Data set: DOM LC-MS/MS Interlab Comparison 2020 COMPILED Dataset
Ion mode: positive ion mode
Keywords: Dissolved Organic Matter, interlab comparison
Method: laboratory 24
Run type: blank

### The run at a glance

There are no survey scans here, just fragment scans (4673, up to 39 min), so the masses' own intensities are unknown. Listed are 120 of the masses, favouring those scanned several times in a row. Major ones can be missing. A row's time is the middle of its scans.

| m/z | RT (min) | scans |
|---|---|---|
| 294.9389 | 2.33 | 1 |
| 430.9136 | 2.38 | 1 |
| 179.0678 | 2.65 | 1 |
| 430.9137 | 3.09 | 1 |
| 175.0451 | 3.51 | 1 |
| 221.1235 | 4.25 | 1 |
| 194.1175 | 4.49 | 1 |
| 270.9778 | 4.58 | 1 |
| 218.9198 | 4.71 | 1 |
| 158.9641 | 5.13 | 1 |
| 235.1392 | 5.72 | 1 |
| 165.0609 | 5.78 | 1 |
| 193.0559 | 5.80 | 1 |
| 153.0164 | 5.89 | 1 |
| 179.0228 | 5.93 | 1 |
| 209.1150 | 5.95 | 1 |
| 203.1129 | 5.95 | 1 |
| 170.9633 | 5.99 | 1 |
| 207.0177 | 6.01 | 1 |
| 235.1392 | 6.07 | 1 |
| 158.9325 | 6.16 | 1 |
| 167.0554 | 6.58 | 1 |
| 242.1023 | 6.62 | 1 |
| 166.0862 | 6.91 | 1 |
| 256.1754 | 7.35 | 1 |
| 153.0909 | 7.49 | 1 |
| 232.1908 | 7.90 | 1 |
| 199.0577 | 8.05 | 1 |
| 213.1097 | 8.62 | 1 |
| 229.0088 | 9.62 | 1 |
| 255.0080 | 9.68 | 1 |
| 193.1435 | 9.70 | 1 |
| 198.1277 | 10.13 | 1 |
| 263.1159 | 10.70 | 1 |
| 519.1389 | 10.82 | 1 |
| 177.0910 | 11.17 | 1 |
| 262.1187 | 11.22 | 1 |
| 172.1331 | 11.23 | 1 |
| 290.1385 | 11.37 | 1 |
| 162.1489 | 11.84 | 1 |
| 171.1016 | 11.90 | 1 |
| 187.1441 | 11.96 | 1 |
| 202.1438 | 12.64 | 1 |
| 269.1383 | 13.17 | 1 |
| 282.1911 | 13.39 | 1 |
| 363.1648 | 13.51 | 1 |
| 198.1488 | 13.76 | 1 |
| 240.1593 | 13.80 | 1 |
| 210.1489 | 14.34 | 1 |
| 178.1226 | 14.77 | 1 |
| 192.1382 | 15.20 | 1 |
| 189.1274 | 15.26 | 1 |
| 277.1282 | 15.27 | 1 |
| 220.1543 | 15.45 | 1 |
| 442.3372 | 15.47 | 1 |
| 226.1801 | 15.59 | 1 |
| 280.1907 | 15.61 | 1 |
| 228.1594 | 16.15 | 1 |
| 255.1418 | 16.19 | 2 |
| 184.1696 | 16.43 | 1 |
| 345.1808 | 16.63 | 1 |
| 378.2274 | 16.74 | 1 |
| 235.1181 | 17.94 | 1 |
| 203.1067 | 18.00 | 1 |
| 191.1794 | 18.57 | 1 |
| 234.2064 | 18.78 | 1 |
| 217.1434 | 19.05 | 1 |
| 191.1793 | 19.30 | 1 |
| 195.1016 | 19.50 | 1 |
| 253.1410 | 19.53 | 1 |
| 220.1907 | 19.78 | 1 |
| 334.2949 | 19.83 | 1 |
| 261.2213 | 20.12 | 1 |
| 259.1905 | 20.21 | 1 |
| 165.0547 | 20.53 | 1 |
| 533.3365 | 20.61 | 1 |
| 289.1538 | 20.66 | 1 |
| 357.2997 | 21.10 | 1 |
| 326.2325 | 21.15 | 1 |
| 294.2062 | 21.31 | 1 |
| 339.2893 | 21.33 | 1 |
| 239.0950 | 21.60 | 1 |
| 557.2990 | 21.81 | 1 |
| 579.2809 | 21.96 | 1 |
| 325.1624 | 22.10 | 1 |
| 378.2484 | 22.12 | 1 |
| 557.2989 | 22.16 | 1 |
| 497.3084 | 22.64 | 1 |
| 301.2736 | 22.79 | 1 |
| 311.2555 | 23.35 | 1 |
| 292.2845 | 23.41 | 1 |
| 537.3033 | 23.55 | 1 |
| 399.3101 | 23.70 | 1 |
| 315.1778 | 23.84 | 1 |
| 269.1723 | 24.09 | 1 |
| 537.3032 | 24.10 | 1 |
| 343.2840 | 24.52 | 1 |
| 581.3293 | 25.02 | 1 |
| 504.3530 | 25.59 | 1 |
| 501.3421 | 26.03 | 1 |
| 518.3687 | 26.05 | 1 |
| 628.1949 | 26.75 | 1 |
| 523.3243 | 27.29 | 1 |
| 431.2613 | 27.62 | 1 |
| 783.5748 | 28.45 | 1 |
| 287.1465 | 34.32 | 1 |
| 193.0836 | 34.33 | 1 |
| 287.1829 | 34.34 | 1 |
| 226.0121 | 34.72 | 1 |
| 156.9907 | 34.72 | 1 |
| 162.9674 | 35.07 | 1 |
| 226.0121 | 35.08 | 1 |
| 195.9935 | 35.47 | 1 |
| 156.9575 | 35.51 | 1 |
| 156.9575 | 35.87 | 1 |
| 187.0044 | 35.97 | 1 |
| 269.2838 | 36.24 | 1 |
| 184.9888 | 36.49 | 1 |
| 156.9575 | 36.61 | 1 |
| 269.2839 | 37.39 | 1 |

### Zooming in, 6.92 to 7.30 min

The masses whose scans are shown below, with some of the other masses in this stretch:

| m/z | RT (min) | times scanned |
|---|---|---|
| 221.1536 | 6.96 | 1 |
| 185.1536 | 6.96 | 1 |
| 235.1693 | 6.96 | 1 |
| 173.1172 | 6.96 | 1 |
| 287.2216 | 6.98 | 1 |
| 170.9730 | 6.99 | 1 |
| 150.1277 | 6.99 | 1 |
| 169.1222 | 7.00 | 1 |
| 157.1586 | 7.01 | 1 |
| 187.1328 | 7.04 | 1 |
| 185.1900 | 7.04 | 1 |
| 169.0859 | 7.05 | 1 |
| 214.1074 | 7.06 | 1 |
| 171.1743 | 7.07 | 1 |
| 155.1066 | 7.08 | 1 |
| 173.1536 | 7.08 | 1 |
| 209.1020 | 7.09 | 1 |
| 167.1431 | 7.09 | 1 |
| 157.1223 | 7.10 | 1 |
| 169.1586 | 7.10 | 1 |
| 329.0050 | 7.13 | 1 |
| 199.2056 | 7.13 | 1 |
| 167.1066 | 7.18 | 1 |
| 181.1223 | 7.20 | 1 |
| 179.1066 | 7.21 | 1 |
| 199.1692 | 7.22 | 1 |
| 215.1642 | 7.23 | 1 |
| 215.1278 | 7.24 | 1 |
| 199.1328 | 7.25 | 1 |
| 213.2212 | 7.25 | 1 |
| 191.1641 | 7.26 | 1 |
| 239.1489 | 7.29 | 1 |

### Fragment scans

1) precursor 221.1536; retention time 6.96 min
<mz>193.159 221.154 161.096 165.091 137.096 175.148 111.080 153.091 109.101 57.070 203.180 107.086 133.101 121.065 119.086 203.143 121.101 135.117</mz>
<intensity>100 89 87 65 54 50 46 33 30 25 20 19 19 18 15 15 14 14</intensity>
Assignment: Likely formula C14H20O2 ([M+H]+, ion C14H21O2+). (p = 0.79).
Candidates for C14H20O2 [M+H]+, with the chance of each: 2,6-Di-tert-butyl-1,4-benzoquinone, CC(C)(C)C1=CC(=O)C=C(C(C)(C)C)C1=O: 0.16; 3,5-Di-tert-butyl-o-benzoquinone, CC(C)(C)C1=CC(=O)C(=O)C(C(C)(C)C)=C1: 0.07; CC(C)(C)C1=CC(=O)C(C(C)(C)C)=CC1=O: 0.05; not listed: 0.72
Fragment ions: 57.070: C4H9+ loss of C10H12O2; 107.086: C8H11+ loss of C6H10O2; 109.101: C8H13+ loss of C6H8O2; 111.080: C7H11O+ loss of C7H10O; 119.086: C9H11+ loss of C5H10O2; 121.065: C8H9O+ loss of C6H12O; 121.101: C9H13+ loss of C5H8O2; 133.101: C10H13+ loss of C4H8O2; 135.117: C10H15+ loss of C4H6O2; 137.096: C9H13O+ loss of C5H8O; 153.091: C9H13O2+ loss of C5H8; 161.096: C11H13O+ loss of C3H8O; 165.091: C10H13O2+ loss of C4H8; 175.148: C13H19+ loss of CH2O2; 193.159: C13H21O+ loss of CO; 203.143: C14H19O+ loss of H2O; 221.154: C14H21O2+ (precursor)

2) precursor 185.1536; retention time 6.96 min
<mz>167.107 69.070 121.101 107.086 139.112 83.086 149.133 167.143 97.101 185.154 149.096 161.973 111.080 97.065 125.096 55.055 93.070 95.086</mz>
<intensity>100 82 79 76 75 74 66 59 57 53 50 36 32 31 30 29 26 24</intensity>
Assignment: Ion formula C11H21O2+; adduct and structure open. (p = 1.00).
Fragment ions: 55.055: C4H7+ loss of C7H14O2; 69.070: C5H9+ loss of C6H12O2; 83.086: C6H11+ loss of C5H10O2; 93.070: C7H9+; 95.086: C7H11+ loss of C4H10O2; 97.065: C6H9O+ loss of C5H12O; 97.101: C7H13+ loss of C4H8O2; 107.086: C8H11+; 111.080: C7H11O+ loss of C4H10O; 121.101: C9H13+; 125.096: C8H13O+ loss of C3H8O; 139.112: C9H15O+ loss of C2H6O; 149.133: C11H17+ loss of 2 H2O; 167.143: C11H19O+ loss of H2O; 185.154: C11H21O2+ (precursor)

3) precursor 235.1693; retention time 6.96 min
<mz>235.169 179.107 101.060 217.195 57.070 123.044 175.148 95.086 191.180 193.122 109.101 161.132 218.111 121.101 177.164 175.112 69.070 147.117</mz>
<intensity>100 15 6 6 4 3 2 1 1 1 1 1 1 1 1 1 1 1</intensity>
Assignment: Likely formula C15H22O2 ([M+H]+, ion C15H23O2+). (p = 0.98).
Fragment ions: 57.070: C4H9+ loss of C11H14O2; 69.070: C5H9+ loss of C10H14O2; 95.086: C7H11+ loss of C8H12O2; 101.060: C5H9O2+ loss of C10H14; 109.101: C8H13+ loss of C7H10O2; 121.101: C9H13+ loss of C6H10O2; 123.044: C7H7O2+ loss of C8H16; 147.117: C11H15+ loss of C4H8O2; 161.132: C12H17+ loss of C3H6O2; 175.112: C12H15O+ loss of C3H8O; 175.148: C13H19+ loss of C2H4O2; 177.164: C13H21+ loss of C2H2O2; 179.107: C11H15O2+ loss of C4H8; 191.180: C14H23+ loss of CO2; 193.122: C12H17O2+ loss of C3H6; 235.169: C15H23O2+ (precursor)

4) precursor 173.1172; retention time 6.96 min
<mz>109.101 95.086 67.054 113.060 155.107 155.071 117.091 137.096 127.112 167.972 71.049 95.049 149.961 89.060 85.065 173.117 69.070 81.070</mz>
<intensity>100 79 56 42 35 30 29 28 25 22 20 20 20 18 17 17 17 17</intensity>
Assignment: Ion formula C9H17O3+; adduct and structure open. (p = 1.00).
Fragment ions: 67.054: C5H7+ loss of C4H10O3; 69.070: C5H9+ loss of C4H8O3; 71.049: C4H7O+ loss of C5H10O2; 81.070: C6H9+ loss of C3H8O3; 85.065: C5H9O+ loss of C4H8O2; 89.060: C4H9O2+ loss of C5H8O; 95.049: C6H7O+; 95.086: C7H11+ loss of C2H6O3; 109.101: C8H13+ loss of CH2O2 + H2O; 113.060: C6H9O2+ loss of C3H8O; 117.091: C6H13O2+ loss of C3H4O; 127.112: C8H15O+ loss of CH2O2; 137.096: C9H13O+ loss of 2 H2O; 155.107: C9H15O2+ loss of H2O; 173.117: C9H17O3+ (precursor)

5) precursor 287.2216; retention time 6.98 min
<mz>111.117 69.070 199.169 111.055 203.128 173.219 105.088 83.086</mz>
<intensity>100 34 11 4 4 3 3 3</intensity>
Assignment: Likely 2,2,4-Trimethyl-1,3-pentadienol diisobutyrate, CC(C)C(=O)OCC(C)(C)C(OC(=O)C(C)C)C(C)C or a close isomer (C16H30O4, [M+H]+). (p = 0.73). Likely class: Carboxylic acids and derivatives.
Candidates for C16H30O4 [M+H]+, with the chance of each: 2,2,4-Trimethyl-1,3-pentadienol diisobutyrate, CC(C)C(=O)OCC(C)(C)C(OC(=O)C(C)C)C(C)C: 0.46; not listed: 0.54
Fragment ions: 69.070: C5H9+; 111.117: C8H15+ loss of C8H16O4; 199.169: C12H23O2+ loss of C4H8O2

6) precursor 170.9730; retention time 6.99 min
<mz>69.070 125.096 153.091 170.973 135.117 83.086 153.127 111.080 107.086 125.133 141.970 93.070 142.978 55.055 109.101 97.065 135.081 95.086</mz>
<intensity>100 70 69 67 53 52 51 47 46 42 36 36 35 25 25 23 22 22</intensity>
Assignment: Neutral losses: CO to 142.978.

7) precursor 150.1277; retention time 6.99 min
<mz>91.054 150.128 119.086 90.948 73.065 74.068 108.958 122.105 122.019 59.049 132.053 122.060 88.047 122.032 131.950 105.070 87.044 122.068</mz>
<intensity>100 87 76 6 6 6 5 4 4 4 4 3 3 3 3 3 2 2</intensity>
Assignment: Tentative composition C10H16N+. This spectrum alone may not be enough to confirm it. (p = 0.77).
Fragment ions: 91.054: C7H7+ loss of C3H9N; 119.086: C9H11+ loss of CH5N; 150.128: C10H16N+ (precursor)

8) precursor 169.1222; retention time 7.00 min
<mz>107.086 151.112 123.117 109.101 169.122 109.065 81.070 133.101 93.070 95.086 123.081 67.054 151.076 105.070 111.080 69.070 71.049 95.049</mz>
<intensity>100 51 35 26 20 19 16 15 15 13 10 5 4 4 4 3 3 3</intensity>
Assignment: Ion formula C10H17O2+; adduct and structure open. (p = 1.00).
Fragment ions: 67.054: C5H7+ loss of C5H10O2; 81.070: C6H9+ loss of C4H8O2; 93.070: C7H9+ loss of C3H8O2; 95.086: C7H11+ loss of C3H6O2; 105.070: C8H9+; 107.086: C8H11+ loss of C2H6O2; 109.065: C7H9O+ loss of C3H8O; 109.101: C8H13+ loss of C2H4O2; 111.080: C7H11O+ loss of C3H6O; 123.081: C8H11O+ loss of C2H6O; 123.117: C9H15+ loss of CH2O2; 133.101: C10H13+ loss of 2 H2O; 151.112: C10H15O+ loss of H2O; 169.122: C10H17O2+ (precursor)

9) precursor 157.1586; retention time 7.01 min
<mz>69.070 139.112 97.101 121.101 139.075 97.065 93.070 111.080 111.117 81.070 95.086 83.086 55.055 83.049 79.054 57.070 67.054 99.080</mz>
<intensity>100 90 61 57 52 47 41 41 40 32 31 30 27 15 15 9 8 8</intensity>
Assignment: Likely formula C10H20O ([M+H]+, ion C10H21O+).

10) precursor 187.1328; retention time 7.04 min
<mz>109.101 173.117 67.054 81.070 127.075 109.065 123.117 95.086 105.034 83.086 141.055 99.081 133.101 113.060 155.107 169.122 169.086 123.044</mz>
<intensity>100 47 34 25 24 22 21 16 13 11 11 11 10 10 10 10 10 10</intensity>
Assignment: Ion formula C10H19O3+; adduct and structure open. (p = 1.00).
Fragment ions: 67.054: C5H7+ loss of C5H12O3; 81.070: C6H9+ loss of C4H10O3; 83.086: C6H11+ loss of C4H8O3; 95.086: C7H11+ loss of C3H8O3; 99.081: C6H11O+ loss of C4H8O2; 109.065: C7H9O+; 109.101: C8H13+ loss of C2H6O3; 113.060: C6H9O2+ loss of C4H10O; 123.117: C9H15+ loss of CH2O2 + H2O; 127.075: C7H11O2+ loss of C3H8O; 133.101: C10H13+ loss of 3 H2O; 155.107: C9H15O2+ loss of CH4O; 169.122: C10H17O2+ loss of H2O; 173.117: C9H17O3+ loss of CH2

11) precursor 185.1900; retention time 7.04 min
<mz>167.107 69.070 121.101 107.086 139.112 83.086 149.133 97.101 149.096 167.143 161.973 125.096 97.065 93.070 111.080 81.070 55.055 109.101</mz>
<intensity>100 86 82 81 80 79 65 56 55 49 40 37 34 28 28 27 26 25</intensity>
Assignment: Likely formula C12H24O ([M+H]+, ion C12H25O+). Much of the strong signal is not assigned to this ion.

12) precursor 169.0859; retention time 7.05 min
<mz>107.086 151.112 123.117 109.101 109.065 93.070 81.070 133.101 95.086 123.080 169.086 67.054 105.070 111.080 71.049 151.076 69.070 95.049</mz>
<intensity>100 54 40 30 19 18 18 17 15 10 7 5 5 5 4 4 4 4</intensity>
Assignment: Likely formula C9H12O3 ([M+H]+, ion C9H13O3+). (p = 0.92).
Fragment ions: 67.054: C5H7+ loss of C4H6O3; 71.049: C4H7O+ loss of C5H6O2; 81.070: C6H9+ loss of C3H4O3; 93.070: C7H9+ loss of C2H4O3; 95.086: C7H11+ loss of C2H2O3; 105.070: C8H9+ loss of CH2O2 + H2O; 107.086: C8H11+ loss of CH2O3; 109.065: C7H9O+ loss of C2H4O2; 111.080: C7H11O+ loss of C2H2O2; 123.080: C8H11O+ loss of CH2O2; 151.076: C9H11O2+ loss of H2O; 169.086: C9H13O3+ (precursor)

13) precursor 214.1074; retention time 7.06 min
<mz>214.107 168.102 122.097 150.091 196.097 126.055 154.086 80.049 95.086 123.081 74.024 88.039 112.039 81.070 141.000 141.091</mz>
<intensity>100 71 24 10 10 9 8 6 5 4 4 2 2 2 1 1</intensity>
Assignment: Level 2: kainic acid | C10H15NO4 | [M+H]+ | C=C(C)C1CNC(C(=O)O)C1CC(=O)O.
Fragment ions: 74.024: C2H4NO2+ loss of C8H12O2; 80.049: C5H6N+ loss of C5H10O4; 81.070: C6H9+ loss of C4H7NO4; 88.039: C3H6NO2+ loss of C7H10O2; 95.086: C7H11+ loss of C3H5NO4; 112.039: C5H6NO2+ loss of C5H10O2; 122.097: C8H12N+ loss of C2H4O4; 123.081: C8H11O+ loss of C2H5NO3; 126.055: C6H8NO2+ loss of C4H8O2; 141.091: C8H13O2+ loss of C2H3NO2; 150.091: C9H12NO+ loss of CH2O2 + H2O; 154.086: C8H12NO2+ from *C1C(C(=C)C)CNC1C(=O)O; 168.102: C9H14NO2+ loss of CH2O2; 196.097: C10H14NO3+ loss of H2O; 214.107: C10H16NO4+ (precursor)

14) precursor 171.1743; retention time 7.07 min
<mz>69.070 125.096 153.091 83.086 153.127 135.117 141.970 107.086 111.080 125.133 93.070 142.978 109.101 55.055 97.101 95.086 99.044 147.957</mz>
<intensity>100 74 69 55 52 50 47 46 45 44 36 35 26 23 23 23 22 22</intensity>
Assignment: Likely formula C11H22O ([M+H]+, ion C11H23O+). Much of the strong signal is not assigned to this ion.

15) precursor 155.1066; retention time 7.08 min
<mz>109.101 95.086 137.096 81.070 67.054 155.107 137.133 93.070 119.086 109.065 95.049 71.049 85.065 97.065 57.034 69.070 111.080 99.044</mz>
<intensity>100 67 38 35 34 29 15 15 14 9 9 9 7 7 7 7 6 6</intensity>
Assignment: Ion formula C9H15O2+; adduct and structure open. (p = 1.00).
Fragment ions: 57.034: C3H5O+ loss of C6H10O; 67.054: C5H7+ loss of C4H8O2; 69.070: C5H9+ loss of C4H6O2; 71.049: C4H7O+ loss of C5H8O; 81.070: C6H9+ loss of C3H6O2; 85.065: C5H9O+ loss of C4H6O; 93.070: C7H9+ loss of C2H6O2; 95.049: C6H7O+ loss of C3H8O; 95.086: C7H11+ loss of C2H4O2; 97.065: C6H9O+ loss of C3H6O; 99.044: C5H7O2+ loss of C4H8; 109.065: C7H9O+ loss of C2H6O; 109.101: C8H13+ loss of CH2O2; 111.080: C7H11O+ loss of C2H4O; 119.086: C9H11+ loss of 2 H2O; 137.096: C9H13O+ loss of H2O; 155.107: C9H15O2+ (precursor)

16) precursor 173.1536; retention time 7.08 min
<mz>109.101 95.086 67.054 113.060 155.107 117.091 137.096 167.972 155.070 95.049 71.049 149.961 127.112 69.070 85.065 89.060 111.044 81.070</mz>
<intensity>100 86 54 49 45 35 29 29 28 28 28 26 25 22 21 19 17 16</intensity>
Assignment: Likely formula C10H20O2 ([M+H]+, ion C10H21O2+). (p = 0.95).
Fragment ions: 67.054: C5H7+; 69.070: C5H9+ loss of C5H12O2; 71.049: C4H7O+ loss of C6H14O; 81.070: C6H9+; 85.065: C5H9O+ loss of C5H12O; 95.086: C7H11+; 109.101: C8H13+; 117.091: C6H13O2+ loss of C4H8; 127.112: C8H15O+ loss of C2H6O

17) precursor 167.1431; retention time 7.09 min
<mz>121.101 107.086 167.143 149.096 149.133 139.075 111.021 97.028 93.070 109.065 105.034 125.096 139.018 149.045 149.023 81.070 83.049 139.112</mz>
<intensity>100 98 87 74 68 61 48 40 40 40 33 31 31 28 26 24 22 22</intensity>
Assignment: Ion formula C11H19O+; adduct and structure open. (p = 1.00).
Fragment ions: 81.070: C6H9+ loss of C5H10O; 83.049: C5H7O+ loss of C6H12; 93.070: C7H9+ loss of C4H10O; 107.086: C8H11+ loss of C3H8O; 109.065: C7H9O+ loss of C4H10; 121.101: C9H13+ loss of C2H6O; 125.096: C8H13O+ loss of C3H6; 139.112: C9H15O+ loss of C2H4; 149.133: C11H17+ loss of H2O; 167.143: C11H19O+ (precursor)

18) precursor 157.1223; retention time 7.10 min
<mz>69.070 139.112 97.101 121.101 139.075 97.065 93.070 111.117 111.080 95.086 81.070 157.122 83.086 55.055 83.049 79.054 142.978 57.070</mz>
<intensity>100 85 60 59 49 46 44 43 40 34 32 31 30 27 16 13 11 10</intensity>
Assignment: Likely formula C9H16O2 ([M+H]+, ion C9H17O2+). (p = 0.93). Likely class: Lactones.
Candidates for C9H16O2 [M+H]+, with the chance of each: Delta-nonalactone, CCCCC1CCCC(=O)O1: 0.10; Allyl hexanoate, C=CCOC(=O)CCCCC: 0.08; Hept-trans-2-en-1-yl acetate, CCCCC=CCOC(C)=O: 0.06; 8-ethyloxocan-2-one, CCC1CCCCCC(=O)O1: 0.06; -Nonanolactone, CCCCCC1CCC(=O)O1: 0.05; not listed: 0.65
Fragment ions: 55.055: C4H7+ loss of C5H10O2; 57.070: C4H9+ loss of C5H8O2; 69.070: C5H9+ loss of C4H8O2; 79.054: C6H7+; 81.070: C6H9+ loss of C3H8O2; 83.049: C5H7O+ loss of C4H10O; 83.086: C6H11+ loss of C3H6O2; 93.070: C7H9+; 95.086: C7H11+ loss of C2H6O2; 97.065: C6H9O+ loss of C3H8O; 97.101: C7H13+ loss of C2H4O2; 111.080: C7H11O+ loss of C2H6O; 111.117: C8H15+ loss of CH2O2; 121.101: C9H13+ loss of 2 H2O; 139.112: C9H15O+ loss of H2O; 157.122: C9H17O2+ (precursor)

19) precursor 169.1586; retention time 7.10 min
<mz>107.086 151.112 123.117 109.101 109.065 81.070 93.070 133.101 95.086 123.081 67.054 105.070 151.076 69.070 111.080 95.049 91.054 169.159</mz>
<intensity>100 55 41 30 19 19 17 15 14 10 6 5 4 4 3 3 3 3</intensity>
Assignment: Likely formula C11H20O ([M+H]+, ion C11H21O+). (p = 0.90).
Fragment ions: 67.054: C5H7+ loss of C6H14O; 81.070: C6H9+ loss of C5H12O; 95.086: C7H11+ loss of C4H10O; 107.086: C8H11+; 109.101: C8H13+ loss of C3H8O; 123.117: C9H15+ loss of C2H6O; 169.159: C11H21O+ (precursor)

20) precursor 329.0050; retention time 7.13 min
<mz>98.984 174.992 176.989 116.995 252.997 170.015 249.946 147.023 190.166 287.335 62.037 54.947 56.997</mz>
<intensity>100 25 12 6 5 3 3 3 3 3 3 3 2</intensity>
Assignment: Tentative formulas, best first: C8H11Cl2N4O6+, score 0.09.

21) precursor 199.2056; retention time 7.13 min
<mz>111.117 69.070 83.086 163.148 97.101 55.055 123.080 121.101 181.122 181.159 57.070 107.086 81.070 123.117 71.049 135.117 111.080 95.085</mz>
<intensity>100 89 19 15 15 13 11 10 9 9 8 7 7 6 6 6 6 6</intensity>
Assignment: Likely formula C13H26O ([M+H]+, ion C13H27O+). (p = 0.96).
Fragment ions: 55.055: C4H7+ loss of C9H20O; 57.070: C4H9+ loss of C9H18O; 69.070: C5H9+ loss of C8H18O; 71.049: C4H7O+ loss of C9H20; 81.070: C6H9+; 83.086: C6H11+ loss of C7H16O; 95.085: C7H11+; 97.101: C7H13+ loss of C6H14O; 111.117: C8H15+ loss of C5H12O

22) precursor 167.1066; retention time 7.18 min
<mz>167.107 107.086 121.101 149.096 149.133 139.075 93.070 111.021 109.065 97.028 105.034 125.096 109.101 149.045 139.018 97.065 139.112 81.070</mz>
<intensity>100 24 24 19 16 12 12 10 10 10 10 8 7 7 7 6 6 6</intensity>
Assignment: Ion formula C10H15O2+; adduct and structure open. (p = 1.00).
Fragment ions: 81.070: C6H9+ loss of C4H6O2; 93.070: C7H9+ loss of C3H6O2; 97.028: C5H5O2+ loss of C5H10; 97.065: C6H9O+ loss of C4H6O; 105.034: C7H5O+; 107.086: C8H11+ loss of C2H4O2; 109.065: C7H9O+ loss of C3H6O; 109.101: C8H13+ loss of C2H2O2; 121.101: C9H13+ loss of CH2O2; 125.096: C8H13O+ loss of C2H2O; 139.075: C8H11O2+ loss of C2H4; 139.112: C9H15O+ loss of CO; 149.096: C10H13O+ loss of H2O; 167.107: C10H15O2+ (precursor)

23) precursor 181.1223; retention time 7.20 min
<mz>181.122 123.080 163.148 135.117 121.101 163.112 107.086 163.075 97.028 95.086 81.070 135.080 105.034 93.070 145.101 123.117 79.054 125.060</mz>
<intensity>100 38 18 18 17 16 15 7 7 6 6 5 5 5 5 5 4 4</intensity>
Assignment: Ion formula C11H17O2+; adduct and structure open. (p = 1.00).
Candidates for C11H16O2 [M+H]+, with the chance of each: Dihydroactinidiolide, CC1(C)CCCC2(C)OC(=O)C=C12: 0.09; CC1=C(C)C2(C)CC(=O)OC2(C)C1: 0.04; not listed: 0.87
Fragment ions: 79.054: C6H7+ loss of C5H10O2; 81.070: C6H9+ loss of C5H8O2; 93.070: C7H9+ loss of C4H8O2; 95.086: C7H11+ loss of C4H6O2; 97.028: C5H5O2+ loss of C6H12; 107.086: C8H11+ loss of C3H6O2; 121.101: C9H13+ loss of C2H4O2; 123.080: C8H11O+ loss of C3H6O; 123.117: C9H15+ loss of C2H2O2; 125.060: C7H9O2+ loss of C4H8; 135.080: C9H11O+ loss of C2H6O; 135.117: C10H15+ loss of CH2O2; 145.101: C11H13+ loss of 2 H2O; 163.112: C11H15O+ loss of H2O; 181.122: C11H17O2+ (precursor)

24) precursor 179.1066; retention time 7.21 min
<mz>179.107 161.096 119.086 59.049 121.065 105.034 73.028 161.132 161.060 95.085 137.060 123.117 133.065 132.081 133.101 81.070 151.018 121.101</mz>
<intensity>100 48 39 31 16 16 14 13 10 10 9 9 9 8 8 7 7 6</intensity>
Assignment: Ion formula C11H15O2+; adduct and structure open. (p = 1.00).
Fragment ions: 59.049: C3H7O+ loss of C8H8O; 73.028: C3H5O2+ loss of C8H10; 81.070: C6H9+ loss of C5H6O2; 95.085: C7H11+ loss of C4H4O2; 105.034: C7H5O+ loss of C4H10O; 119.086: C9H11+ loss of C2H4O2; 121.065: C8H9O+ loss of C3H6O; 121.101: C9H13+ loss of C2H2O2; 123.117: C9H15+ loss of C2O2; 133.065: C9H9O+ loss of C2H6O; 133.101: C10H13+ loss of CH2O2; 137.060: C8H9O2+ loss of C3H6; 161.096: C11H13O+ loss of H2O; 179.107: C11H15O2+ (precursor)

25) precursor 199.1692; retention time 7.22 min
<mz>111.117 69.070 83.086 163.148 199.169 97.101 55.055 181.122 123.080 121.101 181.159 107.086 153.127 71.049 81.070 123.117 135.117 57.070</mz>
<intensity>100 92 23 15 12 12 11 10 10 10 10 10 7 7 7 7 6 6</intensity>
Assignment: Likely formula C12H22O2 ([M+H]+, ion C12H23O2+). (p = 0.70).
Fragment ions: 55.055: C4H7+ loss of C8H16O2; 57.070: C4H9+ loss of C8H14O2; 69.070: C5H9+ loss of C7H14O2; 71.049: C4H7O+ loss of C8H16O; 81.070: C6H9+ loss of C6H14O2; 83.086: C6H11+ loss of C6H12O2; 97.101: C7H13+ loss of C5H10O2; 107.086: C8H11+; 111.117: C8H15+ loss of C4H8O2; 121.101: C9H13+; 123.117: C9H15+ loss of C3H8O2; 135.117: C10H15+; 153.127: C10H17O+ loss of C2H6O; 163.148: C12H19+ loss of 2 H2O; 181.159: C12H21O+ loss of H2O; 199.169: C12H23O2+ (precursor)

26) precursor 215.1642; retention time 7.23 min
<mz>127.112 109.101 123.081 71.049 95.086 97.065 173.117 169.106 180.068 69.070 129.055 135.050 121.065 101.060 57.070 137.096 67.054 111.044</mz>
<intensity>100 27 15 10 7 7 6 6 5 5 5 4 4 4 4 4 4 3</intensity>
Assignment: Ion formula C12H23O3+; adduct and structure open. (p = 0.99).
Fragment ions: 69.070: C5H9+ loss of C7H14O3; 71.049: C4H7O+ loss of C8H16O2; 95.086: C7H11+ loss of C5H12O3; 97.065: C6H9O+ loss of C6H14O2; 109.101: C8H13+ loss of C4H10O3; 127.112: C8H15O+ loss of C4H8O2; 129.055: C6H9O3+ loss of C6H14; 173.117: C9H17O3+ loss of C3H6

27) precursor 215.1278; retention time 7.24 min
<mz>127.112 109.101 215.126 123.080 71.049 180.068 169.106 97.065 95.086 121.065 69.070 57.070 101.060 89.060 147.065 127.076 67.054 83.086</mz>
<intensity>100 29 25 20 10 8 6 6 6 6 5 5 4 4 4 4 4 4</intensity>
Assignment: Likely formula C11H18O4 ([M+H]+, ion C11H19O4+). (p = 0.94).
Fragment ions: 57.070: C4H9+ loss of C7H10O4; 69.070: C5H9+ loss of C6H10O4; 71.049: C4H7O+ loss of C7H12O3; 89.060: C4H9O2+ loss of C7H10O2; 95.086: C7H11+ loss of C4H8O4; 97.065: C6H9O+ loss of C5H10O3; 101.060: C5H9O2+ loss of C6H10O2; 109.101: C8H13+ loss of C3H6O4; 121.065: C8H9O+; 123.080: C8H11O+ loss of C3H8O3; 127.112: C8H15O+ loss of C3H4O3; 147.065: C6H11O4+ loss of C5H8; 215.126: C11H19O4+ (precursor)

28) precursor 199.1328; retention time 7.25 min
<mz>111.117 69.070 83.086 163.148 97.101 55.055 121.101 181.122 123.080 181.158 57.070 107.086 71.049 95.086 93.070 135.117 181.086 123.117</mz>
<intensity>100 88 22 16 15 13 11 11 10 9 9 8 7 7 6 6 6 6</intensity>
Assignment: Ion formula C11H19O3+; adduct and structure open. (p = 0.99).
Fragment ions: 55.055: C4H7+ loss of C7H12O3; 57.070: C4H9+ loss of C7H10O3; 69.070: C5H9+ loss of C6H10O3; 71.049: C4H7O+ loss of C7H12O2; 83.086: C6H11+ loss of C5H8O3; 93.070: C7H9+ loss of C4H10O3; 95.086: C7H11+ loss of C4H8O3; 97.101: C7H13+ loss of C4H6O3; 107.086: C8H11+ loss of C3H8O3; 111.117: C8H15+ loss of C3H4O3; 121.101: C9H13+ loss of C2H6O3; 123.080: C8H11O+ loss of C3H8O2; 123.117: C9H15+ loss of C2H4O3; 135.117: C10H15+ loss of CH2O2 + H2O; 181.122: C11H17O2+ loss of H2O

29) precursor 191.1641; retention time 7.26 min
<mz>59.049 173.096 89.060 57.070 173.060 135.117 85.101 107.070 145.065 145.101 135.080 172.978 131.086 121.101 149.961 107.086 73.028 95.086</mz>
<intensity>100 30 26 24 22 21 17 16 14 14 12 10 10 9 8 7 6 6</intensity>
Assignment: Likely formula C10H22O3 ([M+H]+, ion C10H23O3+). (p = 0.96). Likely class: Organooxygen compounds.
Fragment ions: 57.070: C4H9+ loss of C6H14O3; 59.049: C3H7O+ loss of C7H16O2; 73.028: C3H5O2+; 85.101: C6H13+ loss of C4H10O3; 89.060: C4H9O2+ loss of C6H14O; 95.086: C7H11+; 107.070: C4H11O3+ loss of C6H12; 107.086: C8H11+; 121.101: C9H13+

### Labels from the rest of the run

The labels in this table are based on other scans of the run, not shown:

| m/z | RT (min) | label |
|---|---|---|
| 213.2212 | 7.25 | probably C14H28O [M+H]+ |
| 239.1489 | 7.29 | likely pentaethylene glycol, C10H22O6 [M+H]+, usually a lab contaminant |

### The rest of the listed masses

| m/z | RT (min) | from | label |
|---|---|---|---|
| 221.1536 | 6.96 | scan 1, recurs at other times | probably C14H20O2 [M+H]+ (perhaps background, or a peak's tail) |
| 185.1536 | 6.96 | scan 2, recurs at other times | C11H21O2+ (perhaps background, or a peak's tail) |
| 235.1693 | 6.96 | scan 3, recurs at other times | probably C15H22O2 [M+H]+ (perhaps background, or a peak's tail) |
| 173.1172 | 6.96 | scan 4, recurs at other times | C9H17O3+ (perhaps background, or a peak's tail) |
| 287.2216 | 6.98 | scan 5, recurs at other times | likely 2,2,4-Trimethyl-1,3-pentadienol diisobutyrate or an isomer, C16H30O4 [M+H]+, usually a lab contaminant (perhaps background, or a peak's tail) |
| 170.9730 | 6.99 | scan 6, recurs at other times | unassigned (perhaps background, or a peak's tail) |
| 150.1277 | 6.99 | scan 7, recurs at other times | tentatively C10H16N+ (perhaps background, or a peak's tail) |
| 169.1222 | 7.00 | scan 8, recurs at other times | C10H17O2+ (perhaps background, or a peak's tail) |
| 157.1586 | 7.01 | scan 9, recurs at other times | probably C10H20O [M+H]+ (perhaps background, or a peak's tail) |
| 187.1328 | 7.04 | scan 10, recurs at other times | C10H19O3+ (perhaps background, or a peak's tail) |
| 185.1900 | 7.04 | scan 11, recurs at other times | probably C12H24O [M+H]+ (the spectrum may be mixed) (perhaps background, or a peak's tail) |
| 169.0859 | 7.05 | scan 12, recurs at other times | probably C9H12O3 [M+H]+ (perhaps background, or a peak's tail) |
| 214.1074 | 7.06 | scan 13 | putatively kainic acid, C10H15NO4 [M+H]+ |
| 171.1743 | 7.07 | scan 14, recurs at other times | probably C11H22O [M+H]+ (the spectrum may be mixed) (perhaps background, or a peak's tail) |
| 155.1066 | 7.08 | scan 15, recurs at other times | C9H15O2+ (perhaps background, or a peak's tail) |
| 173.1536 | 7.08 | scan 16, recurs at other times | probably C10H20O2 [M+H]+ (perhaps background, or a peak's tail) |
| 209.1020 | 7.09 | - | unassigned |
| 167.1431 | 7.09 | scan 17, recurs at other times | C11H19O+ (perhaps background, or a peak's tail) |
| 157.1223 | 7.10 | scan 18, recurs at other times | probably C9H16O2 [M+H]+ (perhaps background, or a peak's tail) |
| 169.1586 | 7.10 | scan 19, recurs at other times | probably C11H20O [M+H]+ (perhaps background, or a peak's tail) |
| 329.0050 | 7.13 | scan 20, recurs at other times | unassigned (perhaps background, or a peak's tail) |
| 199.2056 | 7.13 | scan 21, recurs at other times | probably C13H26O [M+H]+ (perhaps background, or a peak's tail) |
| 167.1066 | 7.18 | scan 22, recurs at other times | C10H15O2+ (perhaps background, or a peak's tail) |
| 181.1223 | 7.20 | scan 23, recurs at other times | C11H17O2+ (perhaps background, or a peak's tail) |
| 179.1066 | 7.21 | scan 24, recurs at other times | C11H15O2+ (perhaps background, or a peak's tail) |
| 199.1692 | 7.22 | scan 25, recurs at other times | probably C12H22O2 [M+H]+ (perhaps background, or a peak's tail) |
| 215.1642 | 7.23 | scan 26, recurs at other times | C12H23O3+ (perhaps background, or a peak's tail) |
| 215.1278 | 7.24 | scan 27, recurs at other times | probably C11H18O4 [M+H]+ (perhaps background, or a peak's tail) |
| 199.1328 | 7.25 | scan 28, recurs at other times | C11H19O3+ (perhaps background, or a peak's tail) |
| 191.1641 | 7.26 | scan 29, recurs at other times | probably C10H22O3 [M+H]+ (perhaps background, or a peak's tail) |